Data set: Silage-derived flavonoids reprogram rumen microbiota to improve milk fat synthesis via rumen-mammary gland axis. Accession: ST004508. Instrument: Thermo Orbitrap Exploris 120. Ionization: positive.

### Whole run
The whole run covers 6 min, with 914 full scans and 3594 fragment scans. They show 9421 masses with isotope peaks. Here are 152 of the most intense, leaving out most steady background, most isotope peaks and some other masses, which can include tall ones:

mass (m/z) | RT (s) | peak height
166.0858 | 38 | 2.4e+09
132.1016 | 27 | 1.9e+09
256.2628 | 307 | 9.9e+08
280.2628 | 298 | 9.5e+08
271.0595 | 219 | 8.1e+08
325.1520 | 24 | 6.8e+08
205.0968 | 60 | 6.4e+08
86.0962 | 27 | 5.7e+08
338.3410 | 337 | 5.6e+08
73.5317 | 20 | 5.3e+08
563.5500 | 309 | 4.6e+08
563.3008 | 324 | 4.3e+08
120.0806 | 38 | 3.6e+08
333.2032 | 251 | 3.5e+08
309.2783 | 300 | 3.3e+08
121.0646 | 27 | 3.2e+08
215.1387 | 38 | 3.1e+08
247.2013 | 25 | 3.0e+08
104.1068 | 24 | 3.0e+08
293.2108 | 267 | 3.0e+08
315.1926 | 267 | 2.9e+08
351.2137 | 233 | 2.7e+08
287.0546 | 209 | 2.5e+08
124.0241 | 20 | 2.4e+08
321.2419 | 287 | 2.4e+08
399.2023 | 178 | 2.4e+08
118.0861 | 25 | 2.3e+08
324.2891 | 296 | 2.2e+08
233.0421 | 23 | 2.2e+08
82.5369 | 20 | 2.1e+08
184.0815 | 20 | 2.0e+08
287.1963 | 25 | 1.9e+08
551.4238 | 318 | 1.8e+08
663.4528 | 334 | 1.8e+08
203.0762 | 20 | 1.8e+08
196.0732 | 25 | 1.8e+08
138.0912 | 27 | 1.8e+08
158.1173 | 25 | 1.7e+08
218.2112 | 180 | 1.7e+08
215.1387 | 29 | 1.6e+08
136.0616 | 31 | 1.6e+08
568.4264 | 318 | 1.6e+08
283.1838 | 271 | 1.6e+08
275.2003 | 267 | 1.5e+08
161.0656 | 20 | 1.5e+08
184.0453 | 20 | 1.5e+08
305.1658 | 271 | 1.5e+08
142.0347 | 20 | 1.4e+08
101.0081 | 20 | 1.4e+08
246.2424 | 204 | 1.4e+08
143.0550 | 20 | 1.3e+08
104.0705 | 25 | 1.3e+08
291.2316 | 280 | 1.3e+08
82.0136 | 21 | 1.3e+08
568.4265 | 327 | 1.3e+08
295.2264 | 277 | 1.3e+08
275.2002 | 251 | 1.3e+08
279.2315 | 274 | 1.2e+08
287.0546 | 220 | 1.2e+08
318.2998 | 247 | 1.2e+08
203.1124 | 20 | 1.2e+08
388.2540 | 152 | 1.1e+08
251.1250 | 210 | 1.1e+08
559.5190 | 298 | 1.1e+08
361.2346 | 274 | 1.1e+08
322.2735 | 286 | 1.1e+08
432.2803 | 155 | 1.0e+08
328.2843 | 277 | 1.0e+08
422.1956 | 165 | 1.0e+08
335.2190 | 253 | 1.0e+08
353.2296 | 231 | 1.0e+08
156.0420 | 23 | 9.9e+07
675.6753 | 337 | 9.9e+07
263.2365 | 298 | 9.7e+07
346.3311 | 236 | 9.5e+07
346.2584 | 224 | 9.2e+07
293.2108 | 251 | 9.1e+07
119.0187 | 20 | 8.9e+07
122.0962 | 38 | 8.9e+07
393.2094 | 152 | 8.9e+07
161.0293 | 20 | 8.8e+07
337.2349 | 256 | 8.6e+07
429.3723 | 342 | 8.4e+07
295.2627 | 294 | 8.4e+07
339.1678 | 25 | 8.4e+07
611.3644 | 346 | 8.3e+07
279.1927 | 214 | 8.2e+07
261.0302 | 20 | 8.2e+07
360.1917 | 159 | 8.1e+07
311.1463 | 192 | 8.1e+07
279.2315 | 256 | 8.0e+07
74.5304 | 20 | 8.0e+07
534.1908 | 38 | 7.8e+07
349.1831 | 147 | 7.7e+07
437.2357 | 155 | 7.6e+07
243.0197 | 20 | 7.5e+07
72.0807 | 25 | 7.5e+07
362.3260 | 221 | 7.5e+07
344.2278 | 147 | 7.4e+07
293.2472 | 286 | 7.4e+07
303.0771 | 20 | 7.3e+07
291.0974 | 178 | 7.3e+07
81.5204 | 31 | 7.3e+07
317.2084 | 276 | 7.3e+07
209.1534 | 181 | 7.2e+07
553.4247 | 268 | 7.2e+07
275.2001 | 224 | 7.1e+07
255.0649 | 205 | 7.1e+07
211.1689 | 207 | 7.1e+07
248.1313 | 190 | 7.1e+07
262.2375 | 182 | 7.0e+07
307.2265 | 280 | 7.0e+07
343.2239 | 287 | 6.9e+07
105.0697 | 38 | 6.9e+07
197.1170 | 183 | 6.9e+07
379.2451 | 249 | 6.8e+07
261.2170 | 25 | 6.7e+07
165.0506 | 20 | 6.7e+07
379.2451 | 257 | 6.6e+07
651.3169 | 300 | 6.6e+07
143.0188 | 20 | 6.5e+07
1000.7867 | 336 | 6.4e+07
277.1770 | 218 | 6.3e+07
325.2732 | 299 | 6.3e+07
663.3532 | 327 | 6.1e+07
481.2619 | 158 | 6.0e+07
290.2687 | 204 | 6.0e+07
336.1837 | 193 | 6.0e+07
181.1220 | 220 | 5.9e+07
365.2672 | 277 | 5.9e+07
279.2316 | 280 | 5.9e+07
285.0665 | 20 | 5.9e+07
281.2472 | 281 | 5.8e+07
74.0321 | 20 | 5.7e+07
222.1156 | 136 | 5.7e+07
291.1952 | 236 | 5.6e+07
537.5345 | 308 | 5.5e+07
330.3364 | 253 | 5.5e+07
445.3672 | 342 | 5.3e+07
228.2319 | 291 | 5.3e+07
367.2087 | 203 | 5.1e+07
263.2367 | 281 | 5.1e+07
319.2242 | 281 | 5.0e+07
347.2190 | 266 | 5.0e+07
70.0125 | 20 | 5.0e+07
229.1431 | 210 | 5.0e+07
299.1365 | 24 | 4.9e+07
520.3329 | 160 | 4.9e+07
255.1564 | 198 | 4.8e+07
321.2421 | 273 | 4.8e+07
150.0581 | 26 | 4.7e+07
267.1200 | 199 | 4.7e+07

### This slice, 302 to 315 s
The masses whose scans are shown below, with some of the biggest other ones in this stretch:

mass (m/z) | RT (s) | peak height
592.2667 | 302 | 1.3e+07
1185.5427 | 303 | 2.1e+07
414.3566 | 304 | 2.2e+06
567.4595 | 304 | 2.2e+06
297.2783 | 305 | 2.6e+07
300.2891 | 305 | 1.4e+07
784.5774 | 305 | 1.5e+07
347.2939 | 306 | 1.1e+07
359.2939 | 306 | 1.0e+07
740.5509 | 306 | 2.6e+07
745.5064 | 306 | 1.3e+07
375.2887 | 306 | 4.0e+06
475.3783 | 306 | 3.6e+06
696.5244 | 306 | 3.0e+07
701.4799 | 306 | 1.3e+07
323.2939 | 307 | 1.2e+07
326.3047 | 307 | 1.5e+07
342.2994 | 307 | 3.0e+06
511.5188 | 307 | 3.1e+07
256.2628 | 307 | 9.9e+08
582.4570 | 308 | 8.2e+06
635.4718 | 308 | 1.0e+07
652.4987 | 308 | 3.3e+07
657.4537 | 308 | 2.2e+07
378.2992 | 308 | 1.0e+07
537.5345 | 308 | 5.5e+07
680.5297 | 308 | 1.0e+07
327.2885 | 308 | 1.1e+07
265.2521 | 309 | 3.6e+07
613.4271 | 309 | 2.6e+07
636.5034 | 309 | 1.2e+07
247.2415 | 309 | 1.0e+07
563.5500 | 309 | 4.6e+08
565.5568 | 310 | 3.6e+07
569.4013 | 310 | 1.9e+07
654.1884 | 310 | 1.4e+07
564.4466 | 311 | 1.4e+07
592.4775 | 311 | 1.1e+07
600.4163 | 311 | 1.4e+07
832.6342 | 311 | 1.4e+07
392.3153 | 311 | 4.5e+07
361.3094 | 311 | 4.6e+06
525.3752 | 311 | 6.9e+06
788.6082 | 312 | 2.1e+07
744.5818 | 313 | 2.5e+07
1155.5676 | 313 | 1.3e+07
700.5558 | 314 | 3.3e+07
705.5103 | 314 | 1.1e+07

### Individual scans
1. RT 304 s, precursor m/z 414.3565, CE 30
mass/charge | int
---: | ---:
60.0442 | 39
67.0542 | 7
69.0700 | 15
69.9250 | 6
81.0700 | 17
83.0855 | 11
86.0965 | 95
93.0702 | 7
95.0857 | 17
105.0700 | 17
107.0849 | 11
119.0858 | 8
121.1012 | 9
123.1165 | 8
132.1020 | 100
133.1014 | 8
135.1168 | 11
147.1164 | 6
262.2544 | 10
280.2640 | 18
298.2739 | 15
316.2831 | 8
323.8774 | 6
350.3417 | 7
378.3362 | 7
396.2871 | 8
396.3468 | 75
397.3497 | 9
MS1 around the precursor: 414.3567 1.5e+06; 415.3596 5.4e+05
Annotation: Composition C24H48NO4+; not identified further. Class: Carboxylic acids and derivatives.
Fragment ions: m/z 60.0442 C2H6NO+ | m/z 67.0542 C5H7+ | m/z 69.0700 C5H9+ | m/z 81.0700 C6H9+ | m/z 83.0855 C6H11+ | m/z 86.0965 C5H12N+ | m/z 93.0702 C7H9+ | m/z 95.0857 C7H11+ | m/z 105.0700 C8H9+ | m/z 107.0849 C8H11+ | m/z 119.0858 C9H11+ | m/z 121.1012 C9H13+ | m/z 123.1165 C9H15+ | m/z 132.1020 C6H14NO2+ | m/z 133.1014 C10H13+ | m/z 135.1168 C10H15+ | m/z 147.1164 C11H15+ | m/z 280.2640 C18H34NO+ | m/z 298.2739 C18H36NO2+ | m/z 350.3417 C23H44NO+ (loss of CH2O2 + H2O) | m/z 378.3362 C24H44NO2+ (loss of 2 H2O) | m/z 396.3468 C24H46NO3+ (loss of H2O)

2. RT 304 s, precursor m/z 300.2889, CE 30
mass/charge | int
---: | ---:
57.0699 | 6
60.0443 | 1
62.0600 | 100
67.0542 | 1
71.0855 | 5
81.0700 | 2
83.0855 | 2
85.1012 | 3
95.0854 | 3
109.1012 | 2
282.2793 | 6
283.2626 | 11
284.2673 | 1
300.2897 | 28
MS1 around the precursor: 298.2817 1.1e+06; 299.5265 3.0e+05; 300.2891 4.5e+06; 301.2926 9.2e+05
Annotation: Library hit: Palmitoylethanolamide; C18H37NO2; [M+H]+; CCCCCCCCCCCCCCCC(=O)NCCO. Chain, branch and double-bond positions are not determined.
Fragment ions: m/z 57.0699 C4H9+ | m/z 62.0600 C2H8NO+ | m/z 67.0542 C5H7+ | m/z 71.0855 C5H11+ | m/z 81.0700 C6H9+ | m/z 83.0855 C6H11+ | m/z 85.1012 C6H13+ | m/z 95.0854 C7H11+ | m/z 109.1012 C8H13+ | m/z 282.2793 C18H36NO+ (loss of H2O) | m/z 283.2626 C18H35O2+ (loss of NH3) | m/z 300.2897 C18H38NO2+ (precursor)

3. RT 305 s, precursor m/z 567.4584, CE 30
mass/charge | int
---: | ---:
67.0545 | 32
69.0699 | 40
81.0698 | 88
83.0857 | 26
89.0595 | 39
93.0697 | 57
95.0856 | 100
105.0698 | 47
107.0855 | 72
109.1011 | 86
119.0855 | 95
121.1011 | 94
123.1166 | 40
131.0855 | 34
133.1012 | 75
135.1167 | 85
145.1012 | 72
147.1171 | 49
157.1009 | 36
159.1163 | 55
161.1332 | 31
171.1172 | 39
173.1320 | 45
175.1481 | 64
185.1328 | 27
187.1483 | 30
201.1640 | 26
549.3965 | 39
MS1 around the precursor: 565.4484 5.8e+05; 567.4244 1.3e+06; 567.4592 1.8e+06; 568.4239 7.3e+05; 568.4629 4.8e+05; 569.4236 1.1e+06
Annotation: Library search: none. Ranked ion formulas (unconfirmed): C29H63N2O8+, score 0.09. Low-mass fragments fit 173.1320 C13H17+, 171.1172 C13H15+, 159.1163 C12H15+, 157.1009 C12H13+, 147.1171 C11H15+, 145.1012 C11H13+, 135.1167 C10H15+, 133.1012 C10H13+, 131.0855 C10H11+, 123.1166 C9H15+, 121.1011 C9H13+, 119.0855 C9H11+, 109.1011 C8H13+, 107.0855 C8H11+, 105.0698 C8H9+, 95.0856 C7H11+, 93.0697 C7H9+, 89.0595 C4H9O2+, 83.0857 C6H11+, 81.0698 C6H9+, 69.0699 C5H9+, 67.0545 C5H7+.

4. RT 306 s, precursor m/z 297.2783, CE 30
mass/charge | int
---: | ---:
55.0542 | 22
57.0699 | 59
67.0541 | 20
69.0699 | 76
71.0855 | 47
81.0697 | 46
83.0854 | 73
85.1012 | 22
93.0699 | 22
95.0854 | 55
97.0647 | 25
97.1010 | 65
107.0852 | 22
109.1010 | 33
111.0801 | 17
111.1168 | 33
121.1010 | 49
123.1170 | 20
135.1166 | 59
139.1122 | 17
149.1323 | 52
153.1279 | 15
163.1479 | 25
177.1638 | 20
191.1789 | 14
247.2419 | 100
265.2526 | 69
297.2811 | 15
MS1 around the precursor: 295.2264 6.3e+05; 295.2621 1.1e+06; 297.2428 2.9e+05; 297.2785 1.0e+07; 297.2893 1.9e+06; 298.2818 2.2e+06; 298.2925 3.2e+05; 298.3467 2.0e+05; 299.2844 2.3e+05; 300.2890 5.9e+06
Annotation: A weak lead: FA 18:1 methyl ester, C19H36O2, [M+H]+.
Fragment ions: m/z 55.0542 C4H7+ | m/z 57.0699 C4H9+ | m/z 67.0541 C5H7+ | m/z 69.0699 C5H9+ | m/z 71.0855 C5H11+ | m/z 81.0697 C6H9+ | m/z 83.0854 C6H11+ | m/z 85.1012 C6H13+ | m/z 93.0699 C7H9+ | m/z 95.0854 C7H11+ | m/z 97.0647 C6H9O+ | m/z 97.1010 C7H13+ | m/z 107.0852 C8H11+ | m/z 109.1010 C8H13+ | m/z 111.0801 C7H11O+ | m/z 111.1168 C8H15+ | m/z 121.1010 C9H13+ | m/z 123.1170 C9H15+ | m/z 135.1166 C10H15+ | m/z 139.1122 C9H15O+ | m/z 149.1323 C11H17+ | m/z 153.1279 C10H17O+ | m/z 163.1479 C12H19+ | m/z 247.2419 C18H31+ | m/z 265.2526 C18H33O+ (loss of CH4O) | m/z 297.2811 C19H37O2+ (precursor)

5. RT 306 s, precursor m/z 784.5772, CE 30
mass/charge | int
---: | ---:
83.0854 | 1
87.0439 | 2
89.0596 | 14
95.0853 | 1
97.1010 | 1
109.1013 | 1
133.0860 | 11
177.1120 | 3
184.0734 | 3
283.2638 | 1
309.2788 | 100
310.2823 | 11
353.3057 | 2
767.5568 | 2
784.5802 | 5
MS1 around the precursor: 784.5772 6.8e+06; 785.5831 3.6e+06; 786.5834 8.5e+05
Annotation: Ion C40H82NO13+, likely [M+NH4]+ of C40H78O13; structure open.
Structure candidates for C40H78O13 [M+NH4]+, most likely first: CCCCCCCCC=CCCCCCCCC(=O)OCCOCCOCCOCCOCCOCCOCCOCCOCCOCCOCCO (in silico), p=0.20 | none of these, p=0.80
Fragment ions: m/z 89.0596 C4H9O2+ | m/z 133.0860 C6H13O3+ | m/z 309.2788 C20H37O2+ | m/z 784.5802 C40H82NO13+ (precursor)

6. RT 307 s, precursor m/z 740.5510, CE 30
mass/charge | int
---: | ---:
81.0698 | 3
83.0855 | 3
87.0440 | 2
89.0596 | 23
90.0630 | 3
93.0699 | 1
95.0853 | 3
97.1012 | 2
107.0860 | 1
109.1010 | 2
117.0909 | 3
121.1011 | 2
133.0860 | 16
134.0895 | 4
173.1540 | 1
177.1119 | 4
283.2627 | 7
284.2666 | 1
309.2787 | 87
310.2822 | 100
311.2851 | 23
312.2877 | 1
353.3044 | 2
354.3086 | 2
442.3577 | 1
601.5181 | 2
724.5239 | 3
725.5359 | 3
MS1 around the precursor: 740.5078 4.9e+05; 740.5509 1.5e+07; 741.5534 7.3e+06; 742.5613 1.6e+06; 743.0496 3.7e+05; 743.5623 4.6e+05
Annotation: Ion C38H78NO12+, likely [M+NH4]+ of C38H74O12; structure open. Class: Fatty Acyls.
Structure candidates for C38H74O12 [M+NH4]+, most likely first: CCCCCCCCC=CCCCCCCCC(=O)OCCOCCOCCOCCOCCOCCOCCOCCOCCOCCO (in silico), p=0.22 | none of these, p=0.78
Fragment ions: m/z 89.0596 C4H9O2+ | m/z 133.0860 C6H13O3+ | m/z 177.1119 C8H17O4+ | m/z 283.2627 C18H35O2+ | m/z 309.2787 C20H37O2+

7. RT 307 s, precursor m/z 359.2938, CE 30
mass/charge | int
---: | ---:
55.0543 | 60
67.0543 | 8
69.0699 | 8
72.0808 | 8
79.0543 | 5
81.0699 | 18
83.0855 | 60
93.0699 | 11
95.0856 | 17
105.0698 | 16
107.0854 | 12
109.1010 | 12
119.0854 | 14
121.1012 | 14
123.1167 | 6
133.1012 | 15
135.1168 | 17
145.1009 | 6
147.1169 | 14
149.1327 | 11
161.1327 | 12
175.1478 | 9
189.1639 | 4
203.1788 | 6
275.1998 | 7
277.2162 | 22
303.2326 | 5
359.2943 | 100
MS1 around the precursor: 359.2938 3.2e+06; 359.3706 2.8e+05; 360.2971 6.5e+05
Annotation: Composition C24H39O2+; not identified further.
Fragment ions: m/z 55.0543 C4H7+ | m/z 67.0543 C5H7+ | m/z 69.0699 C5H9+ | m/z 79.0543 C6H7+ | m/z 81.0699 C6H9+ | m/z 83.0855 C6H11+ | m/z 93.0699 C7H9+ | m/z 95.0856 C7H11+ | m/z 105.0698 C8H9+ | m/z 107.0854 C8H11+ | m/z 109.1010 C8H13+ | m/z 119.0854 C9H11+ | m/z 121.1012 C9H13+ | m/z 123.1167 C9H15+ | m/z 133.1012 C10H13+ | m/z 135.1168 C10H15+ | m/z 145.1009 C11H13+ | m/z 147.1169 C11H15+ | m/z 149.1327 C11H17+ | m/z 161.1327 C12H17+ | m/z 175.1478 C13H19+ | m/z 189.1639 C14H21+ | m/z 203.1788 C15H23+ | m/z 275.1998 C18H27O2+ (loss of C6H12) | m/z 277.2162 C18H29O2+ (loss of C6H10) | m/z 303.2326 C20H31O2+ (loss of C4H8) | m/z 359.2943 C24H39O2+ (precursor)

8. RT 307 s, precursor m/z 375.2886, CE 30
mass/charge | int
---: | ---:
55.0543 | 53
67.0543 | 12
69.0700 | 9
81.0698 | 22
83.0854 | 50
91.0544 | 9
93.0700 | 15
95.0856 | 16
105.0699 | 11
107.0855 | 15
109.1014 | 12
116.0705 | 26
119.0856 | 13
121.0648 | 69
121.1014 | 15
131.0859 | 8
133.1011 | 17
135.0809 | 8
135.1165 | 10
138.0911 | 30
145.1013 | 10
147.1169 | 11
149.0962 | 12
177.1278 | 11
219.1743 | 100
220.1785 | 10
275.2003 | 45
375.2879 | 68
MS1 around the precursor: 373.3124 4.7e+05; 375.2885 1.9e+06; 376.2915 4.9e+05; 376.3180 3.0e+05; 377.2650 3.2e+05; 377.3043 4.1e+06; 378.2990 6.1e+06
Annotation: Composition C24H39O3+; not identified further.
Fragment ions: m/z 55.0543 C4H7+ | m/z 67.0543 C5H7+ | m/z 69.0700 C5H9+ | m/z 81.0698 C6H9+ | m/z 83.0854 C6H11+ | m/z 91.0544 C7H7+ | m/z 93.0700 C7H9+ | m/z 95.0856 C7H11+ | m/z 105.0699 C8H9+ | m/z 107.0855 C8H11+ | m/z 109.1014 C8H13+ | m/z 119.0856 C9H11+ | m/z 121.0648 C8H9O+ | m/z 121.1014 C9H13+ | m/z 131.0859 C10H11+ | m/z 133.1011 C10H13+ | m/z 135.0809 C9H11O+ | m/z 135.1165 C10H15+ | m/z 145.1013 C11H13+ | m/z 147.1169 C11H15+ | m/z 149.0962 C10H13O+ | m/z 177.1278 C12H17O+ | m/z 219.1743 C15H23O+ | m/z 275.2003 C18H27O2+ | m/z 375.2879 C24H39O3+ (precursor)

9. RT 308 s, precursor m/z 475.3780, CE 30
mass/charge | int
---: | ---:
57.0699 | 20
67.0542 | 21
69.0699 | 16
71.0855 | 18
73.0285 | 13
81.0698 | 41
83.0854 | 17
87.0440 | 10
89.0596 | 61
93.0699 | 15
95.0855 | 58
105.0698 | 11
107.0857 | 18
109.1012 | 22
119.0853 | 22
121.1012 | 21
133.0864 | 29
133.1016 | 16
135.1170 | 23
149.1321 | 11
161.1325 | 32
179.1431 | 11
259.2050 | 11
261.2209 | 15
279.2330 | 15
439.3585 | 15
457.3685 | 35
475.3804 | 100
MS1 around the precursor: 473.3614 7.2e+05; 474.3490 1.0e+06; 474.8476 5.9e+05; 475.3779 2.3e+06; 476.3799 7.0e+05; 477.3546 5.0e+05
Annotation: Tentative composition C30H51O4+.
Fragment ions: m/z 57.0699 C4H9+ | m/z 67.0542 C5H7+ | m/z 69.0699 C5H9+ | m/z 71.0855 C5H11+ | m/z 73.0285 C3H5O2+ | m/z 81.0698 C6H9+ | m/z 83.0854 C6H11+ | m/z 87.0440 C4H7O2+ | m/z 93.0699 C7H9+ | m/z 95.0855 C7H11+ | m/z 105.0698 C8H9+ | m/z 107.0857 C8H11+ | m/z 109.1012 C8H13+ | m/z 119.0853 C9H11+ | m/z 121.1012 C9H13+ | m/z 133.1016 C10H13+ | m/z 135.1170 C10H15+ | m/z 149.1321 C11H17+ | m/z 161.1325 C12H17+ | m/z 179.1431 C12H19O+ | m/z 259.2050 C18H27O+ | m/z 261.2209 C18H29O+ | m/z 457.3685 C30H49O3+ (loss of H2O) | m/z 475.3804 C30H51O4+ (precursor)

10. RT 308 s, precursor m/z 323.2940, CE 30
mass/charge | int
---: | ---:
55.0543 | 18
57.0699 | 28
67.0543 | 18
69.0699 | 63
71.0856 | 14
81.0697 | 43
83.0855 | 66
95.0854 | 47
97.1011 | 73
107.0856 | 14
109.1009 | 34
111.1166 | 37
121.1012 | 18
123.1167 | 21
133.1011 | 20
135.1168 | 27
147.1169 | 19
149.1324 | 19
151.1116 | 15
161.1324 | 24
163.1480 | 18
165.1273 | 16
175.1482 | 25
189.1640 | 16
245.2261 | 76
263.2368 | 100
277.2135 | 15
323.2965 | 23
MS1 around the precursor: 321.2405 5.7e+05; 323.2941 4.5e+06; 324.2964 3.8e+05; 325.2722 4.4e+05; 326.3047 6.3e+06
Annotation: A weak lead: FA 18:2 ester of propanol, C21H38O2, [M+H]+.
Fragment ions: m/z 55.0543 C4H7+ | m/z 57.0699 C4H9+ | m/z 67.0543 C5H7+ | m/z 69.0699 C5H9+ | m/z 71.0856 C5H11+ | m/z 81.0697 C6H9+ | m/z 83.0855 C6H11+ | m/z 95.0854 C7H11+ | m/z 97.1011 C7H13+ | m/z 107.0856 C8H11+ | m/z 109.1009 C8H13+ | m/z 111.1166 C8H15+ | m/z 121.1012 C9H13+ | m/z 123.1167 C9H15+ | m/z 133.1011 C10H13+ | m/z 135.1168 C10H15+ | m/z 147.1169 C11H15+ | m/z 149.1324 C11H17+ | m/z 151.1116 C10H15O+ | m/z 161.1324 C12H17+ | m/z 163.1480 C12H19+ | m/z 165.1273 C11H17O+ | m/z 175.1482 C13H19+ | m/z 245.2261 C18H29+ | m/z 263.2368 C18H31O+ (loss of C3H8O) | m/z 323.2965 C21H39O2+ (precursor)

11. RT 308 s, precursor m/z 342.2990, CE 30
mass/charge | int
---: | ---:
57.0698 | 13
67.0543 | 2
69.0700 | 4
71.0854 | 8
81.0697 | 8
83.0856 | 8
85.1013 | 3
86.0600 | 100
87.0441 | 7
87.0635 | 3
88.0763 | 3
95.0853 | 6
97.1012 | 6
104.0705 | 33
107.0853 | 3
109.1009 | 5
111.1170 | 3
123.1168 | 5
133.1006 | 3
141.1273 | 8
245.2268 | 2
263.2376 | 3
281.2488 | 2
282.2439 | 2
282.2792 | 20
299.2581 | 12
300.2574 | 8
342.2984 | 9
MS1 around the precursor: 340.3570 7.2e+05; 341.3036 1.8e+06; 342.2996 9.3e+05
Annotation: [M+H]+ of C20H39NO3; a weak lead is GABA-C16:0, CCCCCCCCCCCCCCCC(=O)NCCCC(=O)O or something close to it.
Fragment ions: m/z 57.0698 C4H9+ | m/z 71.0854 C5H11+ | m/z 81.0697 C6H9+ | m/z 83.0856 C6H11+ | m/z 86.0600 C4H8NO+ | m/z 87.0441 C4H7O2+ | m/z 95.0853 C7H11+ | m/z 97.1012 C7H13+ | m/z 104.0705 C4H10NO2+ | m/z 109.1009 C8H13+ | m/z 123.1168 C9H15+ | m/z 141.1273 C9H17O+ | m/z 282.2792 C18H36NO+ (loss of C2H4O2) | m/z 299.2581 C18H35O3+ (loss of C2H5N) | m/z 342.2984 C20H40NO3+ (precursor)

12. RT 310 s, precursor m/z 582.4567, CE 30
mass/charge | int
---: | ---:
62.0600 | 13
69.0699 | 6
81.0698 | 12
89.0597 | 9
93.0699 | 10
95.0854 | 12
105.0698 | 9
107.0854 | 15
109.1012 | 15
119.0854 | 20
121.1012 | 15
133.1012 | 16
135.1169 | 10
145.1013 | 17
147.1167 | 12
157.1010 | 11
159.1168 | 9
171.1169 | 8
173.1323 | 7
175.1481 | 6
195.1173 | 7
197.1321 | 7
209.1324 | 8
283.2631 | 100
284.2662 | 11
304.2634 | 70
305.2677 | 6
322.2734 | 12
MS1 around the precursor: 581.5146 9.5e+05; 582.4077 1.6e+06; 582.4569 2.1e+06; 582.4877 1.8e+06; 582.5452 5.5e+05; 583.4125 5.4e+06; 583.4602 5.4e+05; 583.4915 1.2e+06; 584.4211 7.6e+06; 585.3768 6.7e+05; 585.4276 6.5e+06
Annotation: Composition C30H64NO9+; not identified further. This scan alone may not settle the call. The spectrum may be mixed.
Fragment ions: m/z 69.0699 C5H9+ | m/z 81.0698 C6H9+ | m/z 89.0597 C4H9O2+ | m/z 93.0699 C7H9+ | m/z 95.0854 C7H11+ | m/z 105.0698 C8H9+ | m/z 107.0854 C8H11+ | m/z 109.1012 C8H13+ | m/z 119.0854 C9H11+ | m/z 121.1012 C9H13+ | m/z 133.1012 C10H13+ | m/z 135.1169 C10H15+ | m/z 145.1013 C11H13+ | m/z 147.1167 C11H15+ | m/z 157.1010 C12H13+ | m/z 159.1168 C12H15+ | m/z 171.1169 C13H15+ | m/z 173.1323 C13H17+ | m/z 175.1481 C13H19+ | m/z 195.1173 C15H15+ | m/z 197.1321 C15H17+ | m/z 209.1324 C16H17+ | m/z 283.2631 C18H35O2+ | m/z 304.2634 C20H34NO+

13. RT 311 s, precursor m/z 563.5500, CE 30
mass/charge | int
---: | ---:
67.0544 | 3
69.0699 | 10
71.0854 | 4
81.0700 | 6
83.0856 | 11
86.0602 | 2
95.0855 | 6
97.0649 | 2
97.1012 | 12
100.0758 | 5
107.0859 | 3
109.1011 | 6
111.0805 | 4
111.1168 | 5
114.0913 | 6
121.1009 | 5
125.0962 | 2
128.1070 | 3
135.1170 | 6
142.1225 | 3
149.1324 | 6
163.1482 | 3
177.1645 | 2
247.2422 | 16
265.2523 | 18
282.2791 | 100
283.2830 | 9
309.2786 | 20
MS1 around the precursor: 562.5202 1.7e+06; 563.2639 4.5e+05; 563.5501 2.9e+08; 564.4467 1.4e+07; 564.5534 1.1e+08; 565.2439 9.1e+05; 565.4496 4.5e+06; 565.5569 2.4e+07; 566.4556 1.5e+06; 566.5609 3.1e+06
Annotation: Composition C36H71N2O2+; not identified further. Class: Fatty Acyls.
Fragment ions: m/z 69.0699 C5H9+ | m/z 81.0700 C6H9+ | m/z 83.0856 C6H11+ | m/z 95.0855 C7H11+ | m/z 97.1012 C7H13+ | m/z 100.0758 C5H10NO+ | m/z 109.1011 C8H13+ | m/z 111.1168 C8H15+ | m/z 114.0913 C6H12NO+ | m/z 121.1009 C9H13+ | m/z 135.1170 C10H15+ | m/z 149.1324 C11H17+ | m/z 247.2422 C18H31+ | m/z 265.2523 C18H33O+ | m/z 282.2791 C18H36NO+ | m/z 309.2786 C20H37O2+

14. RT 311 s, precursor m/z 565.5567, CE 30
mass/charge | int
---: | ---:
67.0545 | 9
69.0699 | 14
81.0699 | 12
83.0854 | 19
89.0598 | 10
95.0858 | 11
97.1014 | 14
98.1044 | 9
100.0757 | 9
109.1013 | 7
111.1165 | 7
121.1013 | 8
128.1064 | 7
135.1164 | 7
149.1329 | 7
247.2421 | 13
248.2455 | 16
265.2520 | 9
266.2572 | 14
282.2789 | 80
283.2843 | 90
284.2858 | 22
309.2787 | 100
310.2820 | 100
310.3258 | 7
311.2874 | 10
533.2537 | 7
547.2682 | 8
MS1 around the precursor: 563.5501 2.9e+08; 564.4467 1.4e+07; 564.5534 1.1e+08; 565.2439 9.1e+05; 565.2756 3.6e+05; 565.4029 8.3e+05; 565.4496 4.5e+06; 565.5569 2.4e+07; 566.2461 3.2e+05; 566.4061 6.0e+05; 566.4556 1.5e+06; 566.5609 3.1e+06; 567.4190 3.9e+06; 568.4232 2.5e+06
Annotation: The ion at 283.2843 would be the monomer if this is a proton-bound dimer. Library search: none. Formula: undetermined. Low-mass fragments fit 149.1329 C11H17+, 135.1164 C10H15+, 128.1064 C7H14NO+, 121.1013 C9H13+, 111.1165 C8H15+, 109.1013 C8H13+, 100.0757 C5H10NO+, 97.1014 C7H13+, 95.0858 C7H11+, 89.0598 C4H9O2+, 83.0854 C6H11+, 81.0699 C6H9+, 69.0699 C5H9+, 67.0545 C5H7+.

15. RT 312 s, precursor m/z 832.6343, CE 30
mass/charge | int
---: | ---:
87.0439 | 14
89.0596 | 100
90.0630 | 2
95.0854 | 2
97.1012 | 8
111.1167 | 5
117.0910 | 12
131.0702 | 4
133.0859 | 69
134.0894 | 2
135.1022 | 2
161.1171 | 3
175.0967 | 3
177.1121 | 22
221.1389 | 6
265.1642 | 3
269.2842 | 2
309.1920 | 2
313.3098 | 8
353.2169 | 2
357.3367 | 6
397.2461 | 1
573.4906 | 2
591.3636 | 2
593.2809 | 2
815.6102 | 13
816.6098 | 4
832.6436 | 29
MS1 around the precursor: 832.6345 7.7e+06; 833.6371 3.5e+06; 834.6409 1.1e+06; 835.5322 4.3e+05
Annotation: Ion C42H90NO14+, likely [M+NH4]+ of C42H86O14; structure open. Class: Organooxygen compounds.
Fragment ions: m/z 87.0439 C4H7O2+ | m/z 89.0596 C4H9O2+ | m/z 97.1012 C7H13+ | m/z 111.1167 C8H15+ | m/z 117.0910 C6H13O2+ | m/z 131.0702 C6H11O3+ | m/z 133.0859 C6H13O3+ | m/z 177.1121 C8H17O4+ | m/z 221.1389 C10H21O5+ | m/z 313.3098 C20H41O2+ | m/z 357.3367 C22H45O3+ | m/z 815.6102 C42H87O14+ (loss of NH3) | m/z 832.6436 C42H90NO14+ (precursor)

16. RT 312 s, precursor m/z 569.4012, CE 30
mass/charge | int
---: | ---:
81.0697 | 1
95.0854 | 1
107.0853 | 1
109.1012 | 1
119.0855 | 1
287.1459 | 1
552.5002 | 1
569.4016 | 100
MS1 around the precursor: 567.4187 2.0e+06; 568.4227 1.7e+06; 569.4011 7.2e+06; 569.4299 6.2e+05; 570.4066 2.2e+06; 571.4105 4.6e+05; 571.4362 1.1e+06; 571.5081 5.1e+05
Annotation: [M+Na]+ of C30H58O8; probably CCCCCCCCC=CCCCCCCCC(=O)OCCOCCOCCOCCOCCOCCO or a near isomer. Class: Fatty Acyls. Another ion of the same compound would help confirm this.
Fragment ions: m/z 81.0697 C6H9+ | m/z 95.0854 C7H11+ | m/z 107.0853 C8H11+ | m/z 109.1012 C8H13+ | m/z 119.0855 C9H11+ | m/z 287.1459 C12H24NaO6+ | m/z 569.4016 C30H58NaO8+ (precursor)

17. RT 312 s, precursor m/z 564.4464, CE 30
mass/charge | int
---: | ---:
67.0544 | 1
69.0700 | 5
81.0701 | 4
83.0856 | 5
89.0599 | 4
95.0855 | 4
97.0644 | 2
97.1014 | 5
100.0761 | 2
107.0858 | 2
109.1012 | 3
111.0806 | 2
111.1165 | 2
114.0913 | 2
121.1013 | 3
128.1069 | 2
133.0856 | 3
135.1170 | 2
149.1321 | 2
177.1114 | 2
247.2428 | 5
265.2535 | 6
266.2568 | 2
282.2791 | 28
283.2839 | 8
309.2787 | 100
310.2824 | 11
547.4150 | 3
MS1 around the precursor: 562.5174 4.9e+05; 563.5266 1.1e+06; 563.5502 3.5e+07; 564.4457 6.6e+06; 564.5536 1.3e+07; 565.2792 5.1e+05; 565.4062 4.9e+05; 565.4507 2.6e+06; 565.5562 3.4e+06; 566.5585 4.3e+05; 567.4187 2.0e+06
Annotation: Comes out with scan 16, and together they fit one molecule, C30H58O8, as [M+Na]+ there and [M+NH4]+ here. So this ion is probably C30H62NO8+.
Fragment ions: m/z 69.0700 C5H9+ | m/z 81.0701 C6H9+ | m/z 83.0856 C6H11+ | m/z 95.0855 C7H11+ | m/z 97.1014 C7H13+ | m/z 247.2428 C18H31+ | m/z 282.2791 C18H36NO+ | m/z 309.2787 C20H37O2+

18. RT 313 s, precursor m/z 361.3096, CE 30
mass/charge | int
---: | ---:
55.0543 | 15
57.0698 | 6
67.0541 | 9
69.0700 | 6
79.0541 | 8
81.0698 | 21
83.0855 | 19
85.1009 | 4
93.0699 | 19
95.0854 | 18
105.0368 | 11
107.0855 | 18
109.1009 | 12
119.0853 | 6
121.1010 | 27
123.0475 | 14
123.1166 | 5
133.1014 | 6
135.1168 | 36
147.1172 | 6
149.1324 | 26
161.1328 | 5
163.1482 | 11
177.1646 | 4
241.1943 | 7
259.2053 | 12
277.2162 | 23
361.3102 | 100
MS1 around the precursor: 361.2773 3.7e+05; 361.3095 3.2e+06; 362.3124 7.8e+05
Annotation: Ion C24H41O2+, likely [M+H]+ of C24H40O2; structure open.
Fragment ions: m/z 55.0543 C4H7+ | m/z 57.0698 C4H9+ | m/z 67.0541 C5H7+ | m/z 69.0700 C5H9+ | m/z 79.0541 C6H7+ | m/z 81.0698 C6H9+ | m/z 83.0855 C6H11+ | m/z 85.1009 C6H13+ | m/z 93.0699 C7H9+ | m/z 95.0854 C7H11+ | m/z 107.0855 C8H11+ | m/z 109.1009 C8H13+ | m/z 119.0853 C9H11+ | m/z 121.1010 C9H13+ | m/z 123.1166 C9H15+ | m/z 133.1014 C10H13+ | m/z 135.1168 C10H15+ | m/z 147.1172 C11H15+ | m/z 149.1324 C11H17+ | m/z 161.1328 C12H17+ | m/z 163.1482 C12H19+ | m/z 177.1646 C13H21+ | m/z 259.2053 C18H27O+ | m/z 277.2162 C18H29O2+ (loss of C6H12) | m/z 361.3102 C24H41O2+ (precursor)

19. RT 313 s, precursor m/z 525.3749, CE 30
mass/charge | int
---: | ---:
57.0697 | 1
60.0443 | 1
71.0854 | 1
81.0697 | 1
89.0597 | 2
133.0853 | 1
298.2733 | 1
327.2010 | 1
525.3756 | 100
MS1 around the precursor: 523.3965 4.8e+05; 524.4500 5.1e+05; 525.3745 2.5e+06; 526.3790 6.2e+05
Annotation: Tentative composition C28H54NaO7+. The call may need more than this one scan.
Fragment ions: m/z 57.0697 C4H9+ | m/z 71.0854 C5H11+ | m/z 81.0697 C6H9+ | m/z 525.3756 C28H54NaO7+ (precursor)

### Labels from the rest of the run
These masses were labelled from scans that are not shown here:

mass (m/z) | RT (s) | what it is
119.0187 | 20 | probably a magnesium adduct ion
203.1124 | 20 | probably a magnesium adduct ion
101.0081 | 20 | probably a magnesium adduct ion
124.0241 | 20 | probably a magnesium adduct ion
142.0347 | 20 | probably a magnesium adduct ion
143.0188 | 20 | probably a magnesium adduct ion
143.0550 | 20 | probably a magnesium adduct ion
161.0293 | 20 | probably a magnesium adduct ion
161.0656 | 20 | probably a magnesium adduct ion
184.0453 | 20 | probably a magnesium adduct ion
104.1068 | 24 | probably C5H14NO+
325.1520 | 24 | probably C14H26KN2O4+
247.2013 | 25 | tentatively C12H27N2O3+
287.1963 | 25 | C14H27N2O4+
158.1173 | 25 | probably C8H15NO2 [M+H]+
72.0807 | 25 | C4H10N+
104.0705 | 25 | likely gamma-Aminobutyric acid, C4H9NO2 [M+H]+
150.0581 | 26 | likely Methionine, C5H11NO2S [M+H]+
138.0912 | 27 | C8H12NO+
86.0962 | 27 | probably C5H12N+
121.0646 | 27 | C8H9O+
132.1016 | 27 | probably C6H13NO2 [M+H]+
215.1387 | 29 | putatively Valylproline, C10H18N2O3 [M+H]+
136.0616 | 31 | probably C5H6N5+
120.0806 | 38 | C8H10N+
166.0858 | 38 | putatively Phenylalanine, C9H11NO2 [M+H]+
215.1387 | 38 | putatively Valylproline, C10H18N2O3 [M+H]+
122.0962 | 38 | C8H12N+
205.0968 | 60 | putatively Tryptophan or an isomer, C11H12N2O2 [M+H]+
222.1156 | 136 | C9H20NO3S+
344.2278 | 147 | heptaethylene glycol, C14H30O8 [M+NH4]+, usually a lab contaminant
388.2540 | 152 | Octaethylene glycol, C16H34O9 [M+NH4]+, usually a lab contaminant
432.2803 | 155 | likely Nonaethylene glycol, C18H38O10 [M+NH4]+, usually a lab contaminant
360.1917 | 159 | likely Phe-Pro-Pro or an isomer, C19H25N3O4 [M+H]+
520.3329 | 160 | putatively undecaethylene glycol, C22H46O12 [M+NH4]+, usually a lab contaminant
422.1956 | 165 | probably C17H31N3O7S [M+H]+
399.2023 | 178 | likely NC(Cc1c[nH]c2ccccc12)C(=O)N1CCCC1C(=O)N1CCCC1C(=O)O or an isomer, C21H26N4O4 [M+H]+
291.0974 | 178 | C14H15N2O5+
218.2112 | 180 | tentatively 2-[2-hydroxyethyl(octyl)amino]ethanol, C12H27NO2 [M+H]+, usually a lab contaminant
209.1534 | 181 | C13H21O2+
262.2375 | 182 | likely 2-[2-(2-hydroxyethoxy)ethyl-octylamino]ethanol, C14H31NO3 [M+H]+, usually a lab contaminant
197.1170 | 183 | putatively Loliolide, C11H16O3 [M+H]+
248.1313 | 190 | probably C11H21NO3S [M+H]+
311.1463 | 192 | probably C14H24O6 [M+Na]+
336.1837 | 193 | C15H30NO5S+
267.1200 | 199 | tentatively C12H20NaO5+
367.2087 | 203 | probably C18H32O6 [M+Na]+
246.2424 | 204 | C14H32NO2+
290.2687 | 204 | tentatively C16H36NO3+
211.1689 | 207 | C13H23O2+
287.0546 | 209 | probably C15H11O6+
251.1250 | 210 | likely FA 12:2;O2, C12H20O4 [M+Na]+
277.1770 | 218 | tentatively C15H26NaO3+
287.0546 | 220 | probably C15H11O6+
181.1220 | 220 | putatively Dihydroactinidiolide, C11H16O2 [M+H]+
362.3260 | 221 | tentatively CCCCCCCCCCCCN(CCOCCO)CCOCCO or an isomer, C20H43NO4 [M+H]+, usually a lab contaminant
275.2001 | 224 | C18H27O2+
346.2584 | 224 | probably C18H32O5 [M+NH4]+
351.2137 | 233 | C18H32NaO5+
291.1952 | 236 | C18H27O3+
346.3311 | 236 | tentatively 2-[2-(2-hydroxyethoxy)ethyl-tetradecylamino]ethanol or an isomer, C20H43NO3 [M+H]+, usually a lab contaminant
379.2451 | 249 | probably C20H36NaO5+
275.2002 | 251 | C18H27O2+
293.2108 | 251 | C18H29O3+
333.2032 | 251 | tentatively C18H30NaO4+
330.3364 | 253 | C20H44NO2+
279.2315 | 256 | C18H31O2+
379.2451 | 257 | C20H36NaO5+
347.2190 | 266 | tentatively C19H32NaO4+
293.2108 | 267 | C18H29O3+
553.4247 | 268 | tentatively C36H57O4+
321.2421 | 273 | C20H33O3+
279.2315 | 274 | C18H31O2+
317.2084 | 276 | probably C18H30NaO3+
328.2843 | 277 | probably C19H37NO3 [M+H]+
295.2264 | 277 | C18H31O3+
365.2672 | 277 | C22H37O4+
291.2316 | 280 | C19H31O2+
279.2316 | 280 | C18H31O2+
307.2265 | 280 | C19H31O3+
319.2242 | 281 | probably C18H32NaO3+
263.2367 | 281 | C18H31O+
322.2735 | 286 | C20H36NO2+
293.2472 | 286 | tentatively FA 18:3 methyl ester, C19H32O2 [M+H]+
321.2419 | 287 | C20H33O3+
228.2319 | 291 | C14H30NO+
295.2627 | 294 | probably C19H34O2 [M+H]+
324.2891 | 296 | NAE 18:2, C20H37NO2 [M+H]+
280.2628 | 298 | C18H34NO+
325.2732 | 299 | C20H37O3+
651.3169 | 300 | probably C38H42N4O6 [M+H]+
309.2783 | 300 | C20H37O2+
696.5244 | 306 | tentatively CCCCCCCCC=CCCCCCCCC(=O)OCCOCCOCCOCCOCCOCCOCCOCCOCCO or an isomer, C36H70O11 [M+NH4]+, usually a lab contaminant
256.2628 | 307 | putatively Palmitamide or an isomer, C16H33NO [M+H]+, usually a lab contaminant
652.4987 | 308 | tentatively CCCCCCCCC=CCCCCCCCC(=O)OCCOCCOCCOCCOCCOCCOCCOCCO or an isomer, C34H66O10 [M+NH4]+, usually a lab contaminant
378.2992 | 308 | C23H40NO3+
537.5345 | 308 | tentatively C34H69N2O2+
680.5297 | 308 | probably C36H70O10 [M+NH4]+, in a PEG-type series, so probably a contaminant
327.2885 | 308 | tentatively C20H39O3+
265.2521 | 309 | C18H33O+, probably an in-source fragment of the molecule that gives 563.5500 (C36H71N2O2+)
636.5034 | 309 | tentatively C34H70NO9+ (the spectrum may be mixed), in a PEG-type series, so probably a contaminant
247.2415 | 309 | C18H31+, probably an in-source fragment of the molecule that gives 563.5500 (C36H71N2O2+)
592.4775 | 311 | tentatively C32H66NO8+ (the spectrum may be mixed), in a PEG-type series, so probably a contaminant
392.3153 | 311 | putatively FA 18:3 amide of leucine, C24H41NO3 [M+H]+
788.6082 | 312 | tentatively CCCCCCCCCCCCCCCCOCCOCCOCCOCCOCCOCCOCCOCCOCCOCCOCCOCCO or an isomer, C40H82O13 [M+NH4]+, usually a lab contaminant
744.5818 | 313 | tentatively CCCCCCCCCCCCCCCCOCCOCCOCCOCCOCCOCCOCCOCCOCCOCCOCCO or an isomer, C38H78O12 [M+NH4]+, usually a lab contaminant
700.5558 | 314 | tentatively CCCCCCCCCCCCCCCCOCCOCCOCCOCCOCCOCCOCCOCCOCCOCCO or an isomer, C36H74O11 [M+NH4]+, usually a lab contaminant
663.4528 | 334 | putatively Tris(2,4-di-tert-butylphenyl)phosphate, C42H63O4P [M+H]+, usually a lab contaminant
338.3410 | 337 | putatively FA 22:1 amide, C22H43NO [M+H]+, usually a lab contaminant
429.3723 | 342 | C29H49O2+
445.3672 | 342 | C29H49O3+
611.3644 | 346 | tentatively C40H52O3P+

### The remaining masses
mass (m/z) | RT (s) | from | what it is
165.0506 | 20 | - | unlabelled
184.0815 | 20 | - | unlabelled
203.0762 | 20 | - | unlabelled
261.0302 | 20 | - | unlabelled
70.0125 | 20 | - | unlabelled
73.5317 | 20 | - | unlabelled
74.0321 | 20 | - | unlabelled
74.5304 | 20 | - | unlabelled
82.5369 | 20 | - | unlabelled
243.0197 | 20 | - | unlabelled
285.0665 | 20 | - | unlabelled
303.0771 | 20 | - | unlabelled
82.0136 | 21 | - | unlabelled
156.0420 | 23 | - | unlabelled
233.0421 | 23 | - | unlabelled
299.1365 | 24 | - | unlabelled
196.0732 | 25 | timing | probably [M+K]+ of the molecule that gives 158.1173 (C8H15NO2)
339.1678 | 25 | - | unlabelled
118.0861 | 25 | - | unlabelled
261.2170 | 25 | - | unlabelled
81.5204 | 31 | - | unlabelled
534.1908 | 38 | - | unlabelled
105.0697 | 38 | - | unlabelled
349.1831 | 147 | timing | probably [M+Na]+ of the molecule that gives 344.2278 (heptaethylene glycol), usually a lab contaminant
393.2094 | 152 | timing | probably [M+Na]+ of the molecule that gives 388.2540 (Octaethylene glycol), usually a lab contaminant
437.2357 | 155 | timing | probably [M+Na]+ of the molecule that gives 432.2803 (likely Nonaethylene glycol), usually a lab contaminant
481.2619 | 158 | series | probably an ethoxylated polymer, in a series 44.026 Da apart in neutral mass
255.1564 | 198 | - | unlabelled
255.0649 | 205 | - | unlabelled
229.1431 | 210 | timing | probably [M+H]+ of the molecule that gives 251.1250 (likely FA 12:2;O2)
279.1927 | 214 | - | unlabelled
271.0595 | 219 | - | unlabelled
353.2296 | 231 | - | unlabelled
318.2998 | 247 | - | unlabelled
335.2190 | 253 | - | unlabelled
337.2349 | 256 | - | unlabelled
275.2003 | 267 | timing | probably [M+H-H2O]+ of the molecule that gives 293.2108 (C18H28O3)
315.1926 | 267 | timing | probably [M+Na]+ of the molecule that gives 293.2108 (C18H28O3)
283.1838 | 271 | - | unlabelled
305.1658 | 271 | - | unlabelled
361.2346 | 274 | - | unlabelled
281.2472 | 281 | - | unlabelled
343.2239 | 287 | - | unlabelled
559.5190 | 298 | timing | probably [2M+H]+ of the molecule that gives 280.2628 (C18H33NO)
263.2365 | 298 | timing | probably [M+H-NH3]+ of the molecule that gives 280.2628 (C18H33NO)
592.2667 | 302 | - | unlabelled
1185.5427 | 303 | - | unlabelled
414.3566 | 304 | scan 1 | C24H48NO4+
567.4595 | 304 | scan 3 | unlabelled
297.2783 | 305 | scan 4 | tentatively FA 18:1 methyl ester, C19H36O2 [M+H]+
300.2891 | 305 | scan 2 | putatively Palmitoylethanolamide or an isomer, C18H37NO2 [M+H]+
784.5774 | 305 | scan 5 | probably C40H78O13 [M+NH4]+
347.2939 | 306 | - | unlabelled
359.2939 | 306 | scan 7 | C24H39O2+
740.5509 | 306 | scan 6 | probably C38H74O12 [M+NH4]+
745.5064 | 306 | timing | probably [M+Na]+ of the molecule that gives 740.5509 (C38H74O12)
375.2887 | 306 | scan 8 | C24H39O3+
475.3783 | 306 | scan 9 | tentatively C30H51O4+
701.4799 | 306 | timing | probably [M+Na]+ of the molecule that gives 696.5244 (C36H70O11), usually a lab contaminant
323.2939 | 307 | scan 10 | tentatively FA 18:2 ester of propanol, C21H38O2 [M+H]+
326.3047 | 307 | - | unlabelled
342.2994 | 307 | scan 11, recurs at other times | tentatively GABA-C16:0 or an isomer, C20H39NO3 [M+H]+ (perhaps background, or a peak's tail)
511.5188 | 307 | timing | probably [2M+H]+ of the molecule that gives 256.2628 (putatively Palmitamide or an isomer), usually a lab contaminant
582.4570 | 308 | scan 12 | probably C30H64NO9+ (the spectrum may be mixed)
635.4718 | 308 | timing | probably [M+H]+ of the molecule that gives 652.4987 (C34H66O10), usually a lab contaminant
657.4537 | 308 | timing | probably [M+Na]+ of the molecule that gives 652.4987 (C34H66O10), usually a lab contaminant
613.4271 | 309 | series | probably an ethoxylated polymer, in a series 44.026 Da apart in neutral mass
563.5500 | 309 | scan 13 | C36H71N2O2+
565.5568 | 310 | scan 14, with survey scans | probably an isotope peak of 563.5500
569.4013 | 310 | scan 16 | likely CCCCCCCCC=CCCCCCCCC(=O)OCCOCCOCCOCCOCCOCCO or an isomer, C30H58O8 [M+Na]+, usually a lab contaminant
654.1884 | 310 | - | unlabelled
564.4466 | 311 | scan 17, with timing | probably [M+NH4]+ of the molecule that gives 569.4013 (likely CCCCCCCCC=CCCCCCCCC(=O)OCCOCCOCCOCCOCCOCCO or an isomer), usually a lab contaminant
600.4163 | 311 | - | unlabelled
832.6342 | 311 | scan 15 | probably C42H86O14 [M+NH4]+, in a PEG-type series, so probably a contaminant
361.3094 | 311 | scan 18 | probably C24H40O2 [M+H]+
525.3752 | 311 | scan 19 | tentatively C28H54NaO7+, in a PEG-type series, so probably a contaminant
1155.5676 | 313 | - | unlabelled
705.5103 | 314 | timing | probably [M+Na]+ of the molecule that gives 700.5558 (C36H74O11), usually a lab contaminant
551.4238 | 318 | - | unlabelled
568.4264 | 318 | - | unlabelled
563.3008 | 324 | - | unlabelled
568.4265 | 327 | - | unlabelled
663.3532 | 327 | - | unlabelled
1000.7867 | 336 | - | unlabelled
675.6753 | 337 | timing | probably [2M+H]+ of the molecule that gives 338.3410 (putatively FA 22:1 amide), usually a lab contaminant

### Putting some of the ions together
- At 25 s, 2 masses probably come from one molecule, C8H15NO2: 158.1173 [M+H]+ and 196.0732 [M+K]+.
- At 147 s, 2 masses probably come from one molecule, heptaethylene glycol (C14H30O8), usually a lab contaminant: 344.2278 [M+NH4]+ and 349.1831 [M+Na]+.
- At 152 s, 2 masses probably come from one molecule, Octaethylene glycol (C16H34O9), usually a lab contaminant: 388.2540 [M+NH4]+ and 393.2094 [M+Na]+.
- At 155 s, 2 masses probably come from one molecule, likely Nonaethylene glycol (C18H38O10), usually a lab contaminant: 432.2803 [M+NH4]+ and 437.2357 [M+Na]+.
- At 210 s, 2 masses probably come from one molecule, likely FA 12:2;O2 (C12H20O4): 251.1250 [M+Na]+ and 229.1431 [M+H]+.
- At 267 s, 3 masses probably come from one molecule, C18H28O3: 293.2108 [M+H]+, 315.1926 [M+Na]+ and 275.2003 [M+H-H2O]+.
- At 298 s, 3 masses probably come from one molecule, C18H33NO: 280.2628 [M+H]+, 559.5190 [2M+H]+ and 263.2365 [M+H-NH3]+.
- At 306 s, 2 masses probably come from one molecule, C38H74O12: 740.5509 [M+NH4]+ and 745.5064 [M+Na]+.
- At 306 s, 2 masses probably come from one molecule, tentatively CCCCCCCCC=CCCCCCCCC(=O)OCCOCCOCCOCCOCCOCCOCCOCCOCCO or an isomer (C36H70O11), usually a lab contaminant: 696.5244 [M+NH4]+ and 701.4799 [M+Na]+.
- At 307 s, 2 masses probably come from one molecule, putatively Palmitamide or an isomer (C16H33NO), usually a lab contaminant: 256.2628 [M+H]+ and 511.5188 [2M+H]+.
- At 308 s, 3 masses probably come from one molecule, tentatively CCCCCCCCC=CCCCCCCCC(=O)OCCOCCOCCOCCOCCOCCOCCOCCO or an isomer (C34H66O10), usually a lab contaminant: 652.4987 [M+NH4]+, 635.4718 [M+H]+ and 657.4537 [M+Na]+.
- At 310 s, 2 masses probably come from one molecule, likely CCCCCCCCC=CCCCCCCCC(=O)OCCOCCOCCOCCOCCOCCO or an isomer (C30H58O8), usually a lab contaminant: 569.4013 [M+Na]+ and 564.4466 [M+NH4]+.
- At 314 s, 2 masses probably come from one molecule, tentatively CCCCCCCCCCCCCCCCOCCOCCOCCOCCOCCOCCOCCOCCOCCOCCO or an isomer (C36H74O11), usually a lab contaminant: 700.5558 [M+NH4]+ and 705.5103 [M+Na]+.
- At 337 s, 2 masses probably come from one molecule, putatively FA 22:1 amide (C22H43NO), usually a lab contaminant: 338.3410 [M+H]+ and 675.6753 [2M+H]+.